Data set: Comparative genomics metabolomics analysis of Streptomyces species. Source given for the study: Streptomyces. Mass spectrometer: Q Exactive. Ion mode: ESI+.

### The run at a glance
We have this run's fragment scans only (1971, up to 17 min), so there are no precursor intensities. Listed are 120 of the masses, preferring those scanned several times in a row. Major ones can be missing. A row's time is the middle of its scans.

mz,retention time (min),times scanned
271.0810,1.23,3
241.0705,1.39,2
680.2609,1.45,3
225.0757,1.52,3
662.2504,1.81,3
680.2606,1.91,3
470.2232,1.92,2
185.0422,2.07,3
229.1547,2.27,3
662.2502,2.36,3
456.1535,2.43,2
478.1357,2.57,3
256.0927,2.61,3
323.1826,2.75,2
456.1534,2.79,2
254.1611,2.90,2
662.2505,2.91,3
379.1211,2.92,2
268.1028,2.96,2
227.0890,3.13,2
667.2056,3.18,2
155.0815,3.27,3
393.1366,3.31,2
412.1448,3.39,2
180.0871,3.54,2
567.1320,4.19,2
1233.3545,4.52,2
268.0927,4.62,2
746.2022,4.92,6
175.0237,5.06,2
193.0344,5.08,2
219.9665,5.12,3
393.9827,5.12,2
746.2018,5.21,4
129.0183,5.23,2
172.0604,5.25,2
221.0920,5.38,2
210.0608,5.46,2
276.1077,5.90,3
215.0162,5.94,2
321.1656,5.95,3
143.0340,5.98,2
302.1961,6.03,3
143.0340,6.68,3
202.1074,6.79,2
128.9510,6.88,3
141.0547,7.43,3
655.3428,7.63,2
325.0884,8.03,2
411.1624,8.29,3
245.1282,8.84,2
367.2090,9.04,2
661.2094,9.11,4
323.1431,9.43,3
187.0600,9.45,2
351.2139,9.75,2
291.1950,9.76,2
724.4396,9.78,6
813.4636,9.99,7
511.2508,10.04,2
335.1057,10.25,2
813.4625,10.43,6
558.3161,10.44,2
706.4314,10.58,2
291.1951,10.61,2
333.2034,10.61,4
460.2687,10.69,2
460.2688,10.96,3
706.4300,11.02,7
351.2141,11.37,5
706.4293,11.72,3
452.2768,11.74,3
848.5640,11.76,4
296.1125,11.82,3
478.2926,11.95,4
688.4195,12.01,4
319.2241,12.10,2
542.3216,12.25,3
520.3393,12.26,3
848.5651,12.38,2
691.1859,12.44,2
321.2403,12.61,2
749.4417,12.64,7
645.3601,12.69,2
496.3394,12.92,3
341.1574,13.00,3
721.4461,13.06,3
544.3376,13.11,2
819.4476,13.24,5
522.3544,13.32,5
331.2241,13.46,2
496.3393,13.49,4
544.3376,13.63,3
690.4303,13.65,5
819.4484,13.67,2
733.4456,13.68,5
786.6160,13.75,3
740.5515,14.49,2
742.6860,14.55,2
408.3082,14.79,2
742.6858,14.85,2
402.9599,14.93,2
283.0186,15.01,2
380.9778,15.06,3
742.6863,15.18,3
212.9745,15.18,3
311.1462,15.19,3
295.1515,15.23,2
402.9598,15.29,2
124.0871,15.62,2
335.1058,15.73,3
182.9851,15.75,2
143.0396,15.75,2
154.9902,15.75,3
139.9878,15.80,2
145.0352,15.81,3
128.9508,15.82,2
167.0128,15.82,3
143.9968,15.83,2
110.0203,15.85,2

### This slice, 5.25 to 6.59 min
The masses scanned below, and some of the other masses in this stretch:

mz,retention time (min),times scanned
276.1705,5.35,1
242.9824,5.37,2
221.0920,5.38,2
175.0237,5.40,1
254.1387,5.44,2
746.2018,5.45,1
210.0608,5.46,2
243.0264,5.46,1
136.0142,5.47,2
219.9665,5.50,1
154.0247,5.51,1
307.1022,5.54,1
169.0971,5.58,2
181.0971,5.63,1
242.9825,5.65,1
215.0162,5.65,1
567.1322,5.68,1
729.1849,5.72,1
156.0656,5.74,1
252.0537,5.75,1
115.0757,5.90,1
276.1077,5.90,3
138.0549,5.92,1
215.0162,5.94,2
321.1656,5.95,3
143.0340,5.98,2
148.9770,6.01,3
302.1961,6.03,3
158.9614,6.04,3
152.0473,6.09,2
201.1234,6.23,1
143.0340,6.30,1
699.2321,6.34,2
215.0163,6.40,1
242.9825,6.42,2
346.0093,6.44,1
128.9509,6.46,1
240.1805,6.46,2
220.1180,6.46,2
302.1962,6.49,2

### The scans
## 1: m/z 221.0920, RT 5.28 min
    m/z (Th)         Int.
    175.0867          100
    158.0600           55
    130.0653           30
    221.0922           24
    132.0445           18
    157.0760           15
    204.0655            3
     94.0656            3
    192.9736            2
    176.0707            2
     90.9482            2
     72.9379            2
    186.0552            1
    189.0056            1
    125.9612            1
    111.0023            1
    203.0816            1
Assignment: C11H13N2O3+; most likely C11H12N2O3 as [M+H]+. No structure assigned. Class: Indoles and derivatives.
Structure candidates for C11H12N2O3 [M+H]+, most likely first: Oxindolylalanine, NC(CC1C(=O)Nc2ccccc21)C(=O)O: 0.52; O=C(O)C1CC2c3ccccc3NOC2N1: 0.04; 2-(3-amino-2-oxo-3,4-dihydro-1H-quinolin-4-yl)acetic acid, NC1C(=O)Nc2ccccc2C1CC(=O)O: 0.04; O=C(O)C1CC2(O)c3ccccc3NC2N1: 0.03; not listed: 0.37
Assigned peaks: 130.0653 C9H8N+ (C2H5NO3 lost); 132.0445 C8H6NO+ (C3H7NO2 lost); 157.0760 C10H9N2+ (CH2O2 + H2O lost); 158.0600 C10H8NO+ (CH5NO2 lost); 175.0867 C10H11N2O+ (CH2O2 lost); 221.0922 C11H13N2O3+ (precursor)

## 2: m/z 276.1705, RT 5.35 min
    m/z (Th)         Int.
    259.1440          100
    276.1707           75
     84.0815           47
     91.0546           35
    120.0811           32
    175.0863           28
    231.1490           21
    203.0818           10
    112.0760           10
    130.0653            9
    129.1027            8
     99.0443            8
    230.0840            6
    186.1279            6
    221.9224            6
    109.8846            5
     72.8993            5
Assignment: Ion formula C15H22N3O2+; adduct and structure open.
Structure candidates for C15H21N3O2 [M+H]+, most likely first: 3-(4-aminobutyl)-6-benzylpiperazine-2,5-dione, NCCCCC1NC(=O)C(Cc2ccccc2)NC1=O: 0.23; not listed: 0.77
Assigned peaks: 84.0815 C5H10N+; 91.0546 C7H7+; 99.0443 C5H7O2+; 112.0760 C6H10NO+; 120.0811 C8H10N+; 129.1027 C6H13N2O+; 130.0653 C9H8N+; 175.0863 C10H11N2O+; 186.1279 C13H16N+ (C2H6N2O2 lost); 203.0818 C11H11N2O2+ (C4H11N lost); 231.1490 C14H19N2O+ (CH3NO lost); 259.1440 C15H19N2O2+ (NH3 lost); 276.1707 C15H22N3O2+ (precursor)

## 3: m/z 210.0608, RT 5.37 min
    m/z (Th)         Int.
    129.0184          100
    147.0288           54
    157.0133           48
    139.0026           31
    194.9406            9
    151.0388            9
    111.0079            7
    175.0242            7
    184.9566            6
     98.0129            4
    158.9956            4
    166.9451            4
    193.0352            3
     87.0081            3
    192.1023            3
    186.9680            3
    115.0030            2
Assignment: [M+NH4]+ of Citric acid (C6H8O7); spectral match. O=C(O)CC(O)(CC(=O)O)C(=O)O.
Assigned peaks: 87.0081 C3H3O3+; 111.0079 C5H3O3+; 115.0030 C4H3O4+; 129.0184 C5H5O4+; 147.0288 C5H7O5+ (CH5NO2 lost); 157.0133 C6H5O5+ (2 H2O + NH3 lost); 175.0242 C6H7O6+ (H2O + NH3 lost); 193.0352 C6H9O7+ (NH3 lost)

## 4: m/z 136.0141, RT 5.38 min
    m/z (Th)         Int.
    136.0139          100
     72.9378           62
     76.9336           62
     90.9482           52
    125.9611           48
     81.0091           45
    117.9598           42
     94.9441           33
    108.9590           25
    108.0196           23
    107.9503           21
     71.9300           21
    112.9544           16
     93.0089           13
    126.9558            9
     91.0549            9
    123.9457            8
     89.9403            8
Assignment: Likely inorganic or metal-containing ion.

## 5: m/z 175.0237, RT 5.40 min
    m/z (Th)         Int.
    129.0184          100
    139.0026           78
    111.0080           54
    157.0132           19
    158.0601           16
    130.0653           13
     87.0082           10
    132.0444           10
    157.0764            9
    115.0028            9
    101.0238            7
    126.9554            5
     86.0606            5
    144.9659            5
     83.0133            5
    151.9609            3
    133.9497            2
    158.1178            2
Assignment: Comes out with scan 3, and the two masses fit one molecule, C6H8O7, as [M+NH4]+ there and [M+H-H2O]+ here. The ion is then C6H7O6+.
Assigned peaks: 83.0133 C4H3O2+ (C2H4O4 lost); 87.0082 C3H3O3+ (C3H4O3 lost); 101.0238 C4H5O3+ (C2H2O3 lost); 111.0080 C5H3O3+ (CH2O2 + H2O lost); 115.0028 C4H3O4+ (C2H4O2 lost); 129.0184 C5H5O4+ (CH2O2 lost); 157.0132 C6H5O5+ (H2O lost)

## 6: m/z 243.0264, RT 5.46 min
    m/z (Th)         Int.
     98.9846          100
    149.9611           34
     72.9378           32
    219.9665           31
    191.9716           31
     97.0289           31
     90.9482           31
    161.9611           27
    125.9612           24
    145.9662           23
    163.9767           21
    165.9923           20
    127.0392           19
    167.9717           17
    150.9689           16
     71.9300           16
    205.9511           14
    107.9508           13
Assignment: Ion formula probably C6H12O8P+. Some main peaks are unassigned, so the spectrum may be mixed.

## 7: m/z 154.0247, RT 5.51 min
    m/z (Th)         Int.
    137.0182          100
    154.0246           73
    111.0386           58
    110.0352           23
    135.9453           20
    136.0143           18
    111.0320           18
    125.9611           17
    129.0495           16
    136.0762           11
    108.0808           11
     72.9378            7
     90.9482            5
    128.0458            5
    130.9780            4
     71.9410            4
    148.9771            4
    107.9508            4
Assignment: Ion formula probably C5H4N3O3+. The call may need more than this one scan.

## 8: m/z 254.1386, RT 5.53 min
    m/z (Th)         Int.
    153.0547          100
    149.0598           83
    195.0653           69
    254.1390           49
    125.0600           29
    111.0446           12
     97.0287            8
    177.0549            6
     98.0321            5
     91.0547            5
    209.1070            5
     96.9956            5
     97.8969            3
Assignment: Ion formula C13H20NO4+; adduct and structure open.
Assigned peaks: 91.0547 C7H7+; 97.0287 C5H5O2+; 111.0446 C6H7O2+; 125.0600 C7H9O2+; 149.0598 C9H9O2+; 153.0547 C8H9O3+; 177.0549 C10H9O3+; 195.0653 C10H11O4+ (C3H9N lost); 254.1390 C13H20NO4+ (precursor)

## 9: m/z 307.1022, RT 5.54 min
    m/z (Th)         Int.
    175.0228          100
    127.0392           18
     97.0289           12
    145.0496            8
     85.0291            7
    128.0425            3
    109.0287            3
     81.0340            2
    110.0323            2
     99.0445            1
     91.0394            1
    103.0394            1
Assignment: Ion formula probably C12H19O9+.

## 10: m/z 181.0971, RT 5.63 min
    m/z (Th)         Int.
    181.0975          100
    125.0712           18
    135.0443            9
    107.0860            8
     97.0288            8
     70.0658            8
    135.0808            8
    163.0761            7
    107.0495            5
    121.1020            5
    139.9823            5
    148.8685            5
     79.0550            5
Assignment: Ion formula C9H13N2O2+; adduct and structure open.
Assigned peaks: 70.0658 C4H8N+; 79.0550 C6H7+; 97.0288 C5H5O2+ (C4H8N2 lost); 107.0495 C7H7O+ (C2H6N2O lost); 107.0860 C8H11+ (CH2N2O2 lost); 125.0712 C6H9N2O+ (C3H4O lost); 135.0443 C8H7O2+ (CH6N2 lost); 181.0975 C9H13N2O2+ (precursor)

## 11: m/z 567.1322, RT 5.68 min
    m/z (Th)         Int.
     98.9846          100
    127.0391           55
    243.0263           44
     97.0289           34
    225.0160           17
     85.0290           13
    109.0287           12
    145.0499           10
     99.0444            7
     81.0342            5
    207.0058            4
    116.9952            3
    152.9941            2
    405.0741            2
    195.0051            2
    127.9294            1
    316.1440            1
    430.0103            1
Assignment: Ion formula C18H32O18P+; adduct and structure open.
Assigned peaks: 81.0342 C5H5O+; 85.0290 C4H5O2+; 97.0289 C5H5O2+; 98.9846 H4O4P+; 99.0444 C5H7O2+; 109.0287 C6H5O2+; 127.0391 C6H7O3+; 145.0499 C6H9O4+; 225.0160 C6H10O7P+; 243.0263 C6H12O8P+

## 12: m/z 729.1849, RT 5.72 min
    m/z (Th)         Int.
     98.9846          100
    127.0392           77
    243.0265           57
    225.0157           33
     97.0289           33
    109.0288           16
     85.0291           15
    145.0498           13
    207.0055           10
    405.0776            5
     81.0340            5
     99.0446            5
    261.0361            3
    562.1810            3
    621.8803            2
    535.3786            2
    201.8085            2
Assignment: Ion formula C24H42O23P+; adduct and structure open.
Assigned peaks: 81.0340 C5H5O+; 85.0291 C4H5O2+; 97.0289 C5H5O2+; 98.9846 H4O4P+; 99.0446 C5H7O2+; 109.0288 C6H5O2+; 127.0392 C6H7O3+; 145.0498 C6H9O4+; 207.0055 C6H8O6P+; 225.0157 C6H10O7P+; 243.0265 C6H12O8P+

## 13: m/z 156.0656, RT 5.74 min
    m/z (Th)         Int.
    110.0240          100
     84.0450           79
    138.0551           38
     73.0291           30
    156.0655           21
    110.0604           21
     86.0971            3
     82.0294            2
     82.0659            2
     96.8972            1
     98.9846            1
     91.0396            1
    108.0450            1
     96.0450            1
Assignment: C7H10NO3+; most likely C7H9NO3 as [M+H]+. No structure assigned.
Assigned peaks: 73.0291 C3H5O2+ (C4H5NO lost); 84.0450 C4H6NO+ (C3H4O2 lost); 110.0240 C5H4NO2+ (C2H6O lost); 110.0604 C6H8NO+ (CH2O2 lost); 138.0551 C7H8NO2+ (H2O lost); 156.0655 C7H10NO3+ (precursor)

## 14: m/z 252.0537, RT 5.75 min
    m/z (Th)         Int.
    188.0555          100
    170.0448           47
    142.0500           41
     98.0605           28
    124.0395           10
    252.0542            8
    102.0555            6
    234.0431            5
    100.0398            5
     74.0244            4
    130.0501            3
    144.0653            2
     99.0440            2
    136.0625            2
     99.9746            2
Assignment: C8H14NO6S+; most likely C8H13NO6S as [M+H]+. No structure assigned. Class: Carboxylic acids and derivatives.
Structure candidates for C8H13NO6S [M+H]+, most likely first: CS(=O)CCC(NC(=O)CC(=O)O)C(=O)O (in silico): 0.22; not listed: 0.78
Assigned peaks: 98.0605 C5H8NO+; 100.0398 C4H6NO2+; 102.0555 C4H8NO2+; 124.0395 C6H6NO2+; 142.0500 C6H8NO3+; 170.0448 C7H8NO4+; 188.0555 C7H10NO5+ (CH4OS lost); 234.0431 C8H12NO5S+ (H2O lost); 252.0542 C8H14NO6S+ (precursor)

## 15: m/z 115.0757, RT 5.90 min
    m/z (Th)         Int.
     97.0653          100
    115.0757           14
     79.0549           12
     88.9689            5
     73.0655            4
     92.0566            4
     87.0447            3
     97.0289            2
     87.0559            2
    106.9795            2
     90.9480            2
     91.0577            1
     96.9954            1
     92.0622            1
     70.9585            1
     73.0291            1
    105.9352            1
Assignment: C6H11O2+; most likely C6H10O2 as [M+H]+. No structure assigned.
Structure candidates for C6H10O2 [M+H]+, most likely first: 3-hexenoic acid, CCC=CCC(=O)O: 0.19; 5-Hexanolide, CC1CCCC(=O)O1: 0.06; Hexane-2,5-dione, CC(=O)CCC(C)=O: 0.06; 4-Methyl-2-pentenoic acid, CC(C)C=CC(=O)O: 0.05; Cyclopentanecarboxylic acid, O=C(O)C1CCCC1: 0.04; not listed: 0.60
Assigned peaks: 73.0655 C4H9O+ (C2H2O lost); 79.0549 C6H7+ (2 H2O lost); 97.0653 C6H9O+ (H2O lost); 115.0757 C6H11O2+ (precursor)

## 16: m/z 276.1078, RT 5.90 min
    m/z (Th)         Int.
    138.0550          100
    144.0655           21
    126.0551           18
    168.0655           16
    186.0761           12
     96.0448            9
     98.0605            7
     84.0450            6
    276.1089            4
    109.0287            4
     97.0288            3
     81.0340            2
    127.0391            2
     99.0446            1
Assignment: Ion formula C11H18NO7+; adduct and structure open.
Assigned peaks: 84.0450 C4H6NO+; 96.0448 C5H6NO+; 98.0605 C5H8NO+; 126.0551 C6H8NO2+; 138.0550 C7H8NO2+; 144.0655 C6H10NO3+; 168.0655 C8H10NO3+; 186.0761 C8H12NO4+ (C3H6O3 lost); 276.1089 C11H18NO7+ (precursor)

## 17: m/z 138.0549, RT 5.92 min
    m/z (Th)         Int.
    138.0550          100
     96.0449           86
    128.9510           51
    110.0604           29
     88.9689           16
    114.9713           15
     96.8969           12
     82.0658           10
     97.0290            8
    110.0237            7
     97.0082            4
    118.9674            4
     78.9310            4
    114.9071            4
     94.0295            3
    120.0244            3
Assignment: Ion formula C7H8NO2+; adduct and structure open. Possibly formed in the source.
Assigned peaks: 82.0658 C5H8N+ (C2O2 lost); 96.0449 C5H6NO+ (C2H2O lost); 97.0290 C5H5O2+ (C2H3N lost); 110.0237 C5H4NO2+ (C2H4 lost); 110.0604 C6H8NO+ (CO lost); 138.0550 C7H8NO2+ (precursor)

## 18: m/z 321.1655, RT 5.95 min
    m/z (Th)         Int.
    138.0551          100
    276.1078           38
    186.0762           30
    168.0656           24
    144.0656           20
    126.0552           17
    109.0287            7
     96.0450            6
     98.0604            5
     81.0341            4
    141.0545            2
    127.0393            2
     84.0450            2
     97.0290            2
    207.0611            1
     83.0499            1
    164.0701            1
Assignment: Ion formula C13H25N2O7+; adduct and structure open.
Assigned peaks: 96.0450 C5H6NO+; 98.0604 C5H8NO+; 109.0287 C6H5O2+; 126.0552 C6H8NO2+; 138.0551 C7H8NO2+; 144.0656 C6H10NO3+; 168.0656 C8H10NO3+; 186.0762 C8H12NO4+; 276.1078 C11H18NO7+ (C2H7N lost)

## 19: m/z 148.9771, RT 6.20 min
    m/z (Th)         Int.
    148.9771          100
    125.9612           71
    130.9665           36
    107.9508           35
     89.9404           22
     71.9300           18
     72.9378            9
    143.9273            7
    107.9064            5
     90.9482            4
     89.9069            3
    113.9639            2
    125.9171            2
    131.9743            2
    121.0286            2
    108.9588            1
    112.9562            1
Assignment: Likely inorganic or metal-containing ion.

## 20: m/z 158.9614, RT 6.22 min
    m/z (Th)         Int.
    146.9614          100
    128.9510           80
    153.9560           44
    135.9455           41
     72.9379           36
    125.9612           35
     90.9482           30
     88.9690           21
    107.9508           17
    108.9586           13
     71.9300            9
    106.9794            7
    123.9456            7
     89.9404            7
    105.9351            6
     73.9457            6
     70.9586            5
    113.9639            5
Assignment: Likely salt cluster ion.

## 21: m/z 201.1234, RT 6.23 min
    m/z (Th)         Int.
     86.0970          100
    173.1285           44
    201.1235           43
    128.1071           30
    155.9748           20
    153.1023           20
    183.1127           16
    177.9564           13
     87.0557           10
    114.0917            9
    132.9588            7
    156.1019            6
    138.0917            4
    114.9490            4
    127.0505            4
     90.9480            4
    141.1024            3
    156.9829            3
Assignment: Ion formula C9H17N2O3+; adduct and structure open. Class: Carboxylic acids and derivatives.
Assigned peaks: 86.0970 C5H12N+; 87.0557 C3H7N2O+; 114.0917 C6H12NO+ (C3H5NO2 lost); 128.1071 C7H14NO+ (C2H3NO2 lost); 138.0917 C8H12NO+ (CH5NO2 lost); 153.1023 C8H13N2O+ (CH4O2 lost); 156.1019 C8H14NO2+ (CH3NO lost); 173.1285 C8H17N2O2+ (CO lost); 183.1127 C9H15N2O2+ (H2O lost); 201.1235 C9H17N2O3+ (precursor)

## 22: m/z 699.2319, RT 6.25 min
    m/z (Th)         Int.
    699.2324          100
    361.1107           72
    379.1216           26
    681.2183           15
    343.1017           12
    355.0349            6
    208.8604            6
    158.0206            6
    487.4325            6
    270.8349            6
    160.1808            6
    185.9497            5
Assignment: Ion formula probably C26H44NaO20+.
Assigned peaks: 343.1017 C13H20NaO9+; 361.1107 C13H22NaO10+; 379.1216 C13H24NaO11+; 699.2324 C26H44NaO20+ (precursor)

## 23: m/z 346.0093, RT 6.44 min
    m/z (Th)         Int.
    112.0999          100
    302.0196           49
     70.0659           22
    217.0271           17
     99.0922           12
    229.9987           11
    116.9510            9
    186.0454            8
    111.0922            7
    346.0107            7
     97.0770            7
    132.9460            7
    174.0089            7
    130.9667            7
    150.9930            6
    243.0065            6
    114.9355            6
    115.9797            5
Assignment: Mass differences fit CO2 to 302.0196. Small ions: 111.0922 C6H11N2+, 99.0922 C5H11N2+.

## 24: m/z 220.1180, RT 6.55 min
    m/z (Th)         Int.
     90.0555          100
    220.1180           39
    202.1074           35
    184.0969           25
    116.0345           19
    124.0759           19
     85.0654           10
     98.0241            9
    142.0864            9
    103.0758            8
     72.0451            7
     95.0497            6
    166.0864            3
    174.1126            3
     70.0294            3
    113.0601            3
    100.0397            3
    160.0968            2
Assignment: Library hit: pantothenic acid; C9H17NO5; [M+H]+; CC(C)(CO)C(O)C(=O)NCCC(=O)O.
Assigned peaks: 70.0294 C3H4NO+; 72.0451 C3H6NO+; 85.0654 C5H9O+; 90.0555 C3H8NO2+; 95.0497 C6H7O+; 98.0241 C4H4NO2+; 100.0397 C4H6NO2+; 103.0758 C5H11O2+ (*C(O)C(C)(C)CO); 113.0601 C6H9O2+; 116.0345 C4H6NO3+ (*C(=O)NCCC(=O)O); 124.0759 C7H10NO+; 142.0864 C7H12NO2+ (C2H6O3 lost); 160.0968 C7H14NO3+ (*CNC(=O)C(O)C(C)(C)CO); 166.0864 C9H12NO2+ (3 H2O lost); 174.1126 C8H16NO3+ (CH2O2 lost); 184.0969 C9H14NO3+ (2 H2O lost); 202.1074 C9H16NO4+ (H2O lost); 220.1180 C9H18NO5+ (precursor)

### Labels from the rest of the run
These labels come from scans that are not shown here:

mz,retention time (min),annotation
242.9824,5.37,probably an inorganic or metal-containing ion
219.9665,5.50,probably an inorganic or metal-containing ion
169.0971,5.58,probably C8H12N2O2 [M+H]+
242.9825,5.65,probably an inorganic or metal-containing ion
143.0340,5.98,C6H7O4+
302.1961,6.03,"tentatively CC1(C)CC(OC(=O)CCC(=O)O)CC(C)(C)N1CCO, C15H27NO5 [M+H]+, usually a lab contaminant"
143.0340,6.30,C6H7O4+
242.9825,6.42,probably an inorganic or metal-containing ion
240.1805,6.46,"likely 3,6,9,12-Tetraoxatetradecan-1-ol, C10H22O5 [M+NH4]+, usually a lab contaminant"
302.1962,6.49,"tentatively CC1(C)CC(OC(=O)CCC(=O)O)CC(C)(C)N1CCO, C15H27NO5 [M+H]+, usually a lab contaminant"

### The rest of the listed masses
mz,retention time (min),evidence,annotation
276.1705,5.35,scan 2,C15H22N3O2+
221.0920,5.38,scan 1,probably C11H12N2O3 [M+H]+
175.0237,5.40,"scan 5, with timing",probably [M+H-H2O]+ of the molecule that gives 210.0608 (putatively Citric acid)
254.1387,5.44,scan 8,C13H20NO4+
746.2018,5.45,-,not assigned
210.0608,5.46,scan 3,"putatively Citric acid, C6H8O7 [M+NH4]+"
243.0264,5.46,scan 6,tentatively C6H12O8P+ (the spectrum may be mixed)
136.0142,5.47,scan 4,probably an inorganic or metal-containing ion
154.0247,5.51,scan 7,tentatively C5H4N3O3+
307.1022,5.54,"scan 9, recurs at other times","tentatively C12H19O9+ (perhaps background, or a peak's tail)"
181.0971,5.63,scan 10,C9H13N2O2+
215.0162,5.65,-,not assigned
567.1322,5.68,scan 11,C18H32O18P+
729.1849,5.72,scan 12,C24H42O23P+
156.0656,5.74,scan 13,probably C7H9NO3 [M+H]+
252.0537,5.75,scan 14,probably C8H13NO6S [M+H]+
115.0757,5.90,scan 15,probably C6H10O2 [M+H]+
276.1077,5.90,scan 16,C11H18NO7+
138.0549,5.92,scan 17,C7H8NO2+
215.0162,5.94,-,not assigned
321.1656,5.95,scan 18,C13H25N2O7+
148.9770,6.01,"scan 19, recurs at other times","probably an inorganic or metal-containing ion (perhaps background, or a peak's tail)"
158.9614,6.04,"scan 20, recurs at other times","probably a salt cluster ion (perhaps background, or a peak's tail)"
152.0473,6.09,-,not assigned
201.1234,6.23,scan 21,C9H17N2O3+
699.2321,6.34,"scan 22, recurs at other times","tentatively C26H44NaO20+ (perhaps background, or a peak's tail)"
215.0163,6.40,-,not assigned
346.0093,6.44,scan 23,not assigned
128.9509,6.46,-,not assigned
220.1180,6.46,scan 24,"putatively pantothenic acid, C9H17NO5 [M+H]+"

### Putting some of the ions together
- At 5.46 min, 2 masses probably come from one molecule, putatively Citric acid (C6H8O7): 210.0608 [M+NH4]+ and 175.0237 [M+H-H2O]+.